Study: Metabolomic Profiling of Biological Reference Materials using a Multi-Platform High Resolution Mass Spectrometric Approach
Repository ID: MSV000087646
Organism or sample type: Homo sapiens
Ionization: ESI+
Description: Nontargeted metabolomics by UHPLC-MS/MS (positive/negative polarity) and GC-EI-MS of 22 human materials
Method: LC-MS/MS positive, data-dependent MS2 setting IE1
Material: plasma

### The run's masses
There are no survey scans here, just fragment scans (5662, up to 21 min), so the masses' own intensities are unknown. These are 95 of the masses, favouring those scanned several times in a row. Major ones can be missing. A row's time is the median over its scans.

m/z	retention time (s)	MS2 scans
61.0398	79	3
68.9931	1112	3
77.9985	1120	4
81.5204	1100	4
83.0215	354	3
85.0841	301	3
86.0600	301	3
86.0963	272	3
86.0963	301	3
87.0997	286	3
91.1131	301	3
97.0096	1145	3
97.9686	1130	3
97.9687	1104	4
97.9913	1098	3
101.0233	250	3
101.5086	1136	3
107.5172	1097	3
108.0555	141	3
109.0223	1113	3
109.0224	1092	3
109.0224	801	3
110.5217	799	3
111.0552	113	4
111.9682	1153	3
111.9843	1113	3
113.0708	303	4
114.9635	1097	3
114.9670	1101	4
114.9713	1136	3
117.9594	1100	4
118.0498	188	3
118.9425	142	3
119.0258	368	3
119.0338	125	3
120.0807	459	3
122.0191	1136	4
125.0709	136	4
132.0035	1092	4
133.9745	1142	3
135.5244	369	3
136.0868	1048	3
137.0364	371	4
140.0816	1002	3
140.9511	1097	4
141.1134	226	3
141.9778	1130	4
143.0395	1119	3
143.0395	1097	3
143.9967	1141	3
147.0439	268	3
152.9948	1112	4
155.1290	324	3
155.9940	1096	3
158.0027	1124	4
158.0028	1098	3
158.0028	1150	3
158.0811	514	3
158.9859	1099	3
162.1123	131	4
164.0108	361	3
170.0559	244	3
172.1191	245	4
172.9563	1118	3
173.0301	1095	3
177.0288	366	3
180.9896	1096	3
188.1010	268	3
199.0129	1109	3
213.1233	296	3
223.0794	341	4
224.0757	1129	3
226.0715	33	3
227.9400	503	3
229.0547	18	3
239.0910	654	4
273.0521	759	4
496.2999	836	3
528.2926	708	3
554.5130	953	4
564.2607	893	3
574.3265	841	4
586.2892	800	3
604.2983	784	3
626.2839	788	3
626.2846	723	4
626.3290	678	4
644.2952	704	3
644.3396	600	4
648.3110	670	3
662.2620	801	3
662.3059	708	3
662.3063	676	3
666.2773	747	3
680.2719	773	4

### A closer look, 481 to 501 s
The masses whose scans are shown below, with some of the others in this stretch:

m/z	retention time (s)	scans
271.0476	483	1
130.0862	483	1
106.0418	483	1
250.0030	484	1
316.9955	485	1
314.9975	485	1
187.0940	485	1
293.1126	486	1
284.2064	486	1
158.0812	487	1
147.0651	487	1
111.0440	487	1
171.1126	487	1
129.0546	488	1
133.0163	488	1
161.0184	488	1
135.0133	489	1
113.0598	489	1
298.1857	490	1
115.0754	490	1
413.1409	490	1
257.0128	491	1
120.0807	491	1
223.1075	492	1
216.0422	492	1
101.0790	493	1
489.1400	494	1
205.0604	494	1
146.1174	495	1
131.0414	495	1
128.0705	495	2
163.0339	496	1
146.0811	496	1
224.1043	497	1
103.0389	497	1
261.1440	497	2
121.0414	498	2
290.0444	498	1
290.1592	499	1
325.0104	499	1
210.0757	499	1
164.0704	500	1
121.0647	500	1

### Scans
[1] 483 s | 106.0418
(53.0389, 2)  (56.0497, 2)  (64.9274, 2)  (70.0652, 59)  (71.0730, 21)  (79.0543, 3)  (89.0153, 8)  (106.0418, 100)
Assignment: Likely formula C4H8ClN ([M+H]+, ion C4H9ClN+).
Candidates for C4H8ClN [M+H]+, with the chance of each: 20% 1-chlorobutan-2-imine, CCC(=N)CCl; 20% 3-chlorobut-2-en-2-amine, CC(N)=C(C)Cl; 7% 3-chloro-2-methylprop-1-en-1-amine, CC(=CN)CCl; 5% 1-chloro-2-methylprop-1-en-1-amine, CC(C)=C(N)Cl; 48% something else
Fragment ions: 70.0652 C4H8N+; 89.0153 C4H6Cl+; 106.0418 C4H9ClN+ precursor

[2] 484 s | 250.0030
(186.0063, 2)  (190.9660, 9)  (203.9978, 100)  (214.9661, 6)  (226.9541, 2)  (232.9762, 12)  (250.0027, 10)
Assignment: Likely formula C9H9Cl2NO3 ([M+H]+, ion C9H10Cl2NO3+). Likely class: Carboxylic acids and derivatives.
Candidates for C9H9Cl2NO3 [M+H]+, with the chance of each: 60% NC(Cc1cc(Cl)c(O)c(Cl)c1)C(=O)O; 5% 2-amino-3-(2,6-dichloro-4-hydroxyphenyl)propanoic acid, NC(Cc1c(Cl)cc(O)cc1Cl)C(=O)O; 35% something else
Fragment ions: 190.9660 C7H5Cl2O2+; 203.9978 C8H8Cl2NO+; 214.9661 C9H5Cl2O2+; 232.9762 C9H7Cl2O3+; 250.0027 C9H10Cl2NO3+ precursor

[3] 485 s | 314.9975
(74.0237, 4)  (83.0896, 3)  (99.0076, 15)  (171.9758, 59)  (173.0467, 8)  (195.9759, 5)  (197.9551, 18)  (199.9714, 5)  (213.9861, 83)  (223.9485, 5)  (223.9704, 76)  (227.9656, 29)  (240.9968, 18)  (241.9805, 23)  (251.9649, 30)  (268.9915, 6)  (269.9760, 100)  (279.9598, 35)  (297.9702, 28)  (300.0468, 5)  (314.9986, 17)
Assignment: Level 3: related to the [M+H]+ ion of Formylkynurenine, NC(CC(=O)c1ccccc1NC=O)C(=O)O, with +Br -H (+77.9105 Da). Formula C11H11BrN2O4, [M+H]+. Likely change: a brominated form. Treat the relationship as a lead only.
Fragment ions: 74.0237 C2H4NO2+; 99.0076 C4H3O3+; 171.9758 C6H7BrN+; 195.9759 C8H7BrN+; 197.9551 C7H5BrNO+; 199.9714 C7H7BrNO+; 213.9861 C8H9BrNO+; 223.9704 C9H7BrNO+; 227.9656 C8H7BrNO2+; 240.9968 C9H10BrN2O+; 241.9805 C9H9BrNO2+; 251.9649 C10H7BrNO2+; 268.9915 C10H10BrN2O2+; 269.9760 C10H9BrNO3+; 279.9598 C11H7BrNO3+; 297.9702 C11H9BrNO4+; 314.9986 C11H12BrN2O4+ precursor

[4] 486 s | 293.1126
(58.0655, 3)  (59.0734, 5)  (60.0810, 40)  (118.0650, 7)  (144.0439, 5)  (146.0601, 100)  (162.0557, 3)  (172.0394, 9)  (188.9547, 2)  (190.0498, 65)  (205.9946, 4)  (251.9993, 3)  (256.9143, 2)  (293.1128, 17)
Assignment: Best ion formula, uncertain: C14H17N2O5+. This scan alone may not settle the call.
Fragment ions: 60.0810 C3H10N+; 118.0650 C8H8N+; 144.0439 C9H6NO+; 146.0601 C9H8NO+; 172.0394 C10H6NO2+; 190.0498 C10H8NO3+; 293.1128 C14H17N2O5+ precursor

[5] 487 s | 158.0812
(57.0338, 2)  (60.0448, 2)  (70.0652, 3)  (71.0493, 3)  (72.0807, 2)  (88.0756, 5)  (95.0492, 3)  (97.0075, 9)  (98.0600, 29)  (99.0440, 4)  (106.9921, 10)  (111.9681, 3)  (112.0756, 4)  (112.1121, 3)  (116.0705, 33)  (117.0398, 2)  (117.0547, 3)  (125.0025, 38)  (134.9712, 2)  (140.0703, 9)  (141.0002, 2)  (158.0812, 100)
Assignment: The ion is C7H12NO3+.
Fragment ions: 57.0338 C3H5O+; 60.0448 C2H6NO+; 70.0652 C4H8N+; 71.0493 C4H7O+; 72.0807 C4H10N+; 88.0756 C4H10NO+; 95.0492 C6H7O+; 98.0600 C5H8NO+; 99.0440 C5H7O2+; 112.0756 C6H10NO+; 116.0705 C5H10NO2+; 117.0547 C5H9O3+; 140.0703 C7H10NO2+; 158.0812 C7H12NO3+ precursor

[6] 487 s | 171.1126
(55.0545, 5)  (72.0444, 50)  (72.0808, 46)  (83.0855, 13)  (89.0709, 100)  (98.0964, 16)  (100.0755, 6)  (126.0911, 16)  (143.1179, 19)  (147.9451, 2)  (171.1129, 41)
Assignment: The ion is C8H15N2O2+. Likely class: Carboxylic acids and derivatives.
Fragment ions: 55.0545 C4H7+; 72.0444 C3H6NO+; 72.0808 C4H10N+; 83.0855 C6H11+; 89.0709 C3H9N2O+; 98.0964 C6H12N+; 100.0755 C5H10NO+; 126.0911 C7H12NO+; 143.1179 C7H15N2O+; 171.1129 C8H15N2O2+ precursor

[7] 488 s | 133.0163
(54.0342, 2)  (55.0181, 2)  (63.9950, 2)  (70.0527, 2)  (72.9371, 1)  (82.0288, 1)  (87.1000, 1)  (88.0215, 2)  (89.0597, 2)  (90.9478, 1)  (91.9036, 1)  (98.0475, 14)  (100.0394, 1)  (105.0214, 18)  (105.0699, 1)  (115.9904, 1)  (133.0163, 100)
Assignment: Best ion formula, uncertain: C4H6ClN2O+.
Candidates for C4H5ClN2O [M+H]+, with the chance of each: 18% 2-chloro-5-methyl-4H-pyrazol-3-one, CC1=NN(Cl)C(=O)C1; 15% 1-chloro-5-iminopyrrolidin-2-one, N=C1CCC(=O)N1Cl; 67% something else
Fragment ions: 54.0342 C3H4N+; 55.0181 C3H3O+; 63.9950 CH3ClN+; 82.0288 C4H4NO+; 105.0214 C3H6ClN2+; 133.0163 C4H6ClN2O+ precursor

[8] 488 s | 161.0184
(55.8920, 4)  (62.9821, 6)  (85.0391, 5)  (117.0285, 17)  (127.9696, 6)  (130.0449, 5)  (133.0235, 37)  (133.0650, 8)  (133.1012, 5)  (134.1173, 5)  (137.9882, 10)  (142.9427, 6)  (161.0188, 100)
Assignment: Losses from the precursor: CO to 133.0235, CO2 to 117.0285. Fragments with one fitting formula: 85.0391 C3H5N2O+.

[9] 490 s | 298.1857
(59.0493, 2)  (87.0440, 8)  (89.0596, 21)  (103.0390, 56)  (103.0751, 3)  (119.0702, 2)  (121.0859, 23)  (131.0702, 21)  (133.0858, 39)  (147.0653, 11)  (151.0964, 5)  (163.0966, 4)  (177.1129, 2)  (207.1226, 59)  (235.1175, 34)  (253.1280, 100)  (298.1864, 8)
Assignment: Likely formula C12H24O7 ([M+NH4]+, ion C12H28NO7+). Likely class: Carboxylic acids and derivatives.
Candidates for C12H24O7 [M+NH4]+, with the chance of each: 48% CCOC(=O)COCCOCCOCCOCCO; 52% something else
Fragment ions: 87.0440 C4H7O2+; 89.0596 C4H9O2+; 103.0390 C4H7O3+; 121.0859 C5H13O3+; 131.0702 C6H11O3+; 133.0858 C6H13O3+; 147.0653 C6H11O4+; 151.0964 C6H15O4+; 163.0966 C7H15O4+; 207.1226 C9H19O5+; 235.1175 C10H19O6+; 253.1280 C10H21O7+; 298.1864 C12H28NO7+ precursor

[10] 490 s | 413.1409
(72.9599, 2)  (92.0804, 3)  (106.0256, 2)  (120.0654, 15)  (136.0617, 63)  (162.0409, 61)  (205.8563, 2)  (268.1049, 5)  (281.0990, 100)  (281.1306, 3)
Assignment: Formula C15H20N6O8, ion [M+H]+. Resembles N6-Threonylcarbamoyladenosine (OC1C(O)C(CO)OC1n1cnc2c(NC(=O)NC(C(=O)O)C(C)O)ncnc21) but not peak for peak; possibly an isomer. Compound class: Purine nucleosides.
Fragment ions: 120.0654 C4H10NO3+; 136.0617 C5H6N5+; 162.0409 C6H4N5O+; 281.0990 C10H13N6O4+

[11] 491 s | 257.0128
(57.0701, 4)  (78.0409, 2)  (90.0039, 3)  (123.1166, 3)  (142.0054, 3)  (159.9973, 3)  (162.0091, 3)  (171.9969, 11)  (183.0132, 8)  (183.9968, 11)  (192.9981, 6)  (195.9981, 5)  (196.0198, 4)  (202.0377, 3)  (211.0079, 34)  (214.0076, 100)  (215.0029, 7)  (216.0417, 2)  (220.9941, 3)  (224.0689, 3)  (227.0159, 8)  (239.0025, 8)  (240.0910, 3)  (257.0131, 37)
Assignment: Losses from the precursor: HNCO to 214.0076, CH2O2 to 211.0079.

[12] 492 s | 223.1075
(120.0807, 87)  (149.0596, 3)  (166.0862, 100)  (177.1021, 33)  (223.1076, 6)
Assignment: [M+H]+ of C11H14N2O3: Glycyl-phenylalanine, NCC(=O)NC(Cc1ccccc1)C(=O)O, or an isomer much like it. Likely class: Carboxylic acids and derivatives.
Fragment ions: 120.0807 C8H10N+; 166.0862 C9H12NO2+; 177.1021 C10H13N2O+; 223.1076 C11H15N2O3+ precursor

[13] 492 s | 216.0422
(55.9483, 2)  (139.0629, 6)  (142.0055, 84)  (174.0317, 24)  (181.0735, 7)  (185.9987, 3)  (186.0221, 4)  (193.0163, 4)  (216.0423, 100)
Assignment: Likely formula C9H10ClNO3 ([M+H]+, ion C9H11ClNO3+). Likely class: Phenols.
Candidates for C9H10ClNO3 [M+H]+, with the chance of each: 5% N-(3-chloro-4-hydroxy-5-methoxyphenyl)acetamide, COc1cc(NC(C)=O)cc(Cl)c1O (in silico); 5% COc1cc(NC(C)=O)c(Cl)cc1O (in silico); 90% something else
Fragment ions: 142.0055 C6H5ClNO+; 174.0317 C7H9ClNO2+; 216.0423 C9H11ClNO3+ precursor

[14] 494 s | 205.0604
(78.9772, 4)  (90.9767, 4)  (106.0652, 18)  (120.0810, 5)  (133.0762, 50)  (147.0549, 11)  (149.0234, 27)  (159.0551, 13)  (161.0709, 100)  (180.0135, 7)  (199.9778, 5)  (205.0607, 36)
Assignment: The ion is C10H9N2O3+.
Candidates for C10H8N2O3 [M+H]+, with the chance of each: 45% 2-(2-oxoquinoxalin-1-yl)acetic acid, O=C(O)Cn1c(=O)cnc2ccccc21; 8% 3a,5-dihydro-3H-[1,3]oxazolo[3,4-a]quinoxaline-1,4-dione, O=C1Nc2ccccc2N2C(=O)OCC12; 47% something else
Fragment ions: 106.0652 C7H8N+; 133.0762 C8H9N2+; 147.0549 C8H7N2O+; 149.0234 C8H5O3+; 159.0551 C9H7N2O+; 161.0709 C9H9N2O+; 205.0607 C10H9N2O3+ precursor

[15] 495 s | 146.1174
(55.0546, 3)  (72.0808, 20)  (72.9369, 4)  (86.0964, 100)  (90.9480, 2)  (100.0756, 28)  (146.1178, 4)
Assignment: The ion is C7H16NO2+. Likely class: Carboxylic acids and derivatives.
Fragment ions: 72.0808 C4H10N+; 86.0964 C5H12N+; 100.0756 C5H10NO+; 146.1178 C7H16NO2+ precursor

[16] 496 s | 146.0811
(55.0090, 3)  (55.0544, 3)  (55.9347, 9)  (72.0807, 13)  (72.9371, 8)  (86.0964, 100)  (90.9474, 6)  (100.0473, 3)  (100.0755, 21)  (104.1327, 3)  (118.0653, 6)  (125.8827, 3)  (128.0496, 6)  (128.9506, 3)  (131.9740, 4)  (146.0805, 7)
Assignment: Likely formula C6H11NO3 ([M+H]+, ion C6H12NO3+). Likely class: Carboxylic acids and derivatives.
Candidates for C6H11NO3 [M+H]+, with the chance of each: 9% 3-amino-4-methyl-2-oxopentanoic acid, CC(C)C(N)C(=O)C(=O)O; 8% 2-formamido-3-methylbutanoic acid, CC(C)C(NC=O)C(=O)O; 83% something else
Fragment ions: 72.0807 C4H10N+; 100.0755 C5H10NO+; 146.0805 C6H12NO3+ precursor

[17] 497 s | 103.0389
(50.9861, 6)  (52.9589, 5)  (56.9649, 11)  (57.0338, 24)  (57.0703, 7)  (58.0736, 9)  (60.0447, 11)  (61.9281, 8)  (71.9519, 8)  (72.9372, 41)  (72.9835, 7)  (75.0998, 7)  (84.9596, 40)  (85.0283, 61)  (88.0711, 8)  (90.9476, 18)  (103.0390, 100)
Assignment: Likely formula C4H6O3 ([M+H]+, ion C4H7O3+).

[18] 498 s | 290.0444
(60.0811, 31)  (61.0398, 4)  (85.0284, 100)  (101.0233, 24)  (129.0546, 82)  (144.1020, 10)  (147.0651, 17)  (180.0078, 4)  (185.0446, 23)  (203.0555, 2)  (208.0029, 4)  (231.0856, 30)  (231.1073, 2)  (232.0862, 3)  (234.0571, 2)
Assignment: Fragments with one fitting formula: 147.0651 C6H11O4+, 129.0546 C6H9O3+, 101.0233 C4H5O3+, 85.0284 C4H5O2+, 60.0811 C3H10N+. Candidate ion formulas, none certain: C9H12N3O6S+, score 0.44.

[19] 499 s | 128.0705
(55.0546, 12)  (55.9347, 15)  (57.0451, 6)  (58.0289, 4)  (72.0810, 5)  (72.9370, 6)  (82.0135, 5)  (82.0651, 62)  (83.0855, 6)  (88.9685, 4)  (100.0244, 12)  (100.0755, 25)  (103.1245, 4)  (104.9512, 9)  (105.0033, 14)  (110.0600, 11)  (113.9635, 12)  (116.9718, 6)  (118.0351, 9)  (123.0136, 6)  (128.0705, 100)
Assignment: The ion is C6H10NO2+. Likely class: Carboxylic acids and derivatives.
Fragment ions: 55.0546 C4H7+; 58.0289 C2H4NO+; 72.0810 C4H10N+; 82.0651 C5H8N+; 100.0755 C5H10NO+; 110.0600 C6H8NO+; 128.0705 C6H10NO2+ precursor

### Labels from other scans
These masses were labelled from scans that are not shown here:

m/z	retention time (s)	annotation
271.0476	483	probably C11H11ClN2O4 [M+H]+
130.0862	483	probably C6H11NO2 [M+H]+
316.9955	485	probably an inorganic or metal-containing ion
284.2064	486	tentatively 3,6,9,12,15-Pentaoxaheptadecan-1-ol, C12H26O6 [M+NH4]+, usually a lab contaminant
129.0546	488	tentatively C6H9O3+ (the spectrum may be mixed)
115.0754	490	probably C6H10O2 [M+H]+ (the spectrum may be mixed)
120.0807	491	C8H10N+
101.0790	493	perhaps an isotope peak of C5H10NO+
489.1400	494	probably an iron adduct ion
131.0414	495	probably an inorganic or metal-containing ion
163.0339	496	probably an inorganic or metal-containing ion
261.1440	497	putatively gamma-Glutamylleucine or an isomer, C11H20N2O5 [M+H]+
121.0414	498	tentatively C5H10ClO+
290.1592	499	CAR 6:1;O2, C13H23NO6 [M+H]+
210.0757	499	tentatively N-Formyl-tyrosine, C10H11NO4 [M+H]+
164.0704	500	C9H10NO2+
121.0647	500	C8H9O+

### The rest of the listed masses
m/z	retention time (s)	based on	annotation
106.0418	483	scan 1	probably C4H8ClN [M+H]+
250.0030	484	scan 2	probably C9H9Cl2NO3 [M+H]+
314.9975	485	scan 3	probably C11H11BrN2O4 [M+H]+
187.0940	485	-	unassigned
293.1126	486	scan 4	tentatively C14H17N2O5+
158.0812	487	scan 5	C7H12NO3+
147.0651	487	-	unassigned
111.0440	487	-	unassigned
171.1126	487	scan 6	C8H15N2O2+
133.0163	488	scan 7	tentatively C4H6ClN2O+
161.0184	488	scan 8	unassigned
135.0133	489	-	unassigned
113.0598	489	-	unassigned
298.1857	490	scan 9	probably C12H24O7 [M+NH4]+, in a PEG-type series, so probably a contaminant
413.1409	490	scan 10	tentatively N6-Threonylcarbamoyladenosine or an isomer, C15H20N6O8 [M+H]+
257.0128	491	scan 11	unassigned
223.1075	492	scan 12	Glycyl-phenylalanine or an isomer, C11H14N2O3 [M+H]+
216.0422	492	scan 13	probably C9H10ClNO3 [M+H]+
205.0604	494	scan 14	C10H9N2O3+
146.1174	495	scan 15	C7H16NO2+
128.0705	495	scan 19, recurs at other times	C6H10NO2+ (perhaps background, or a peak's tail)
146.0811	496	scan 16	probably C6H11NO3 [M+H]+
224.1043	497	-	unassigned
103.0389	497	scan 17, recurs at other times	probably C4H6O3 [M+H]+ (perhaps background, or a peak's tail)
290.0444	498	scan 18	unassigned
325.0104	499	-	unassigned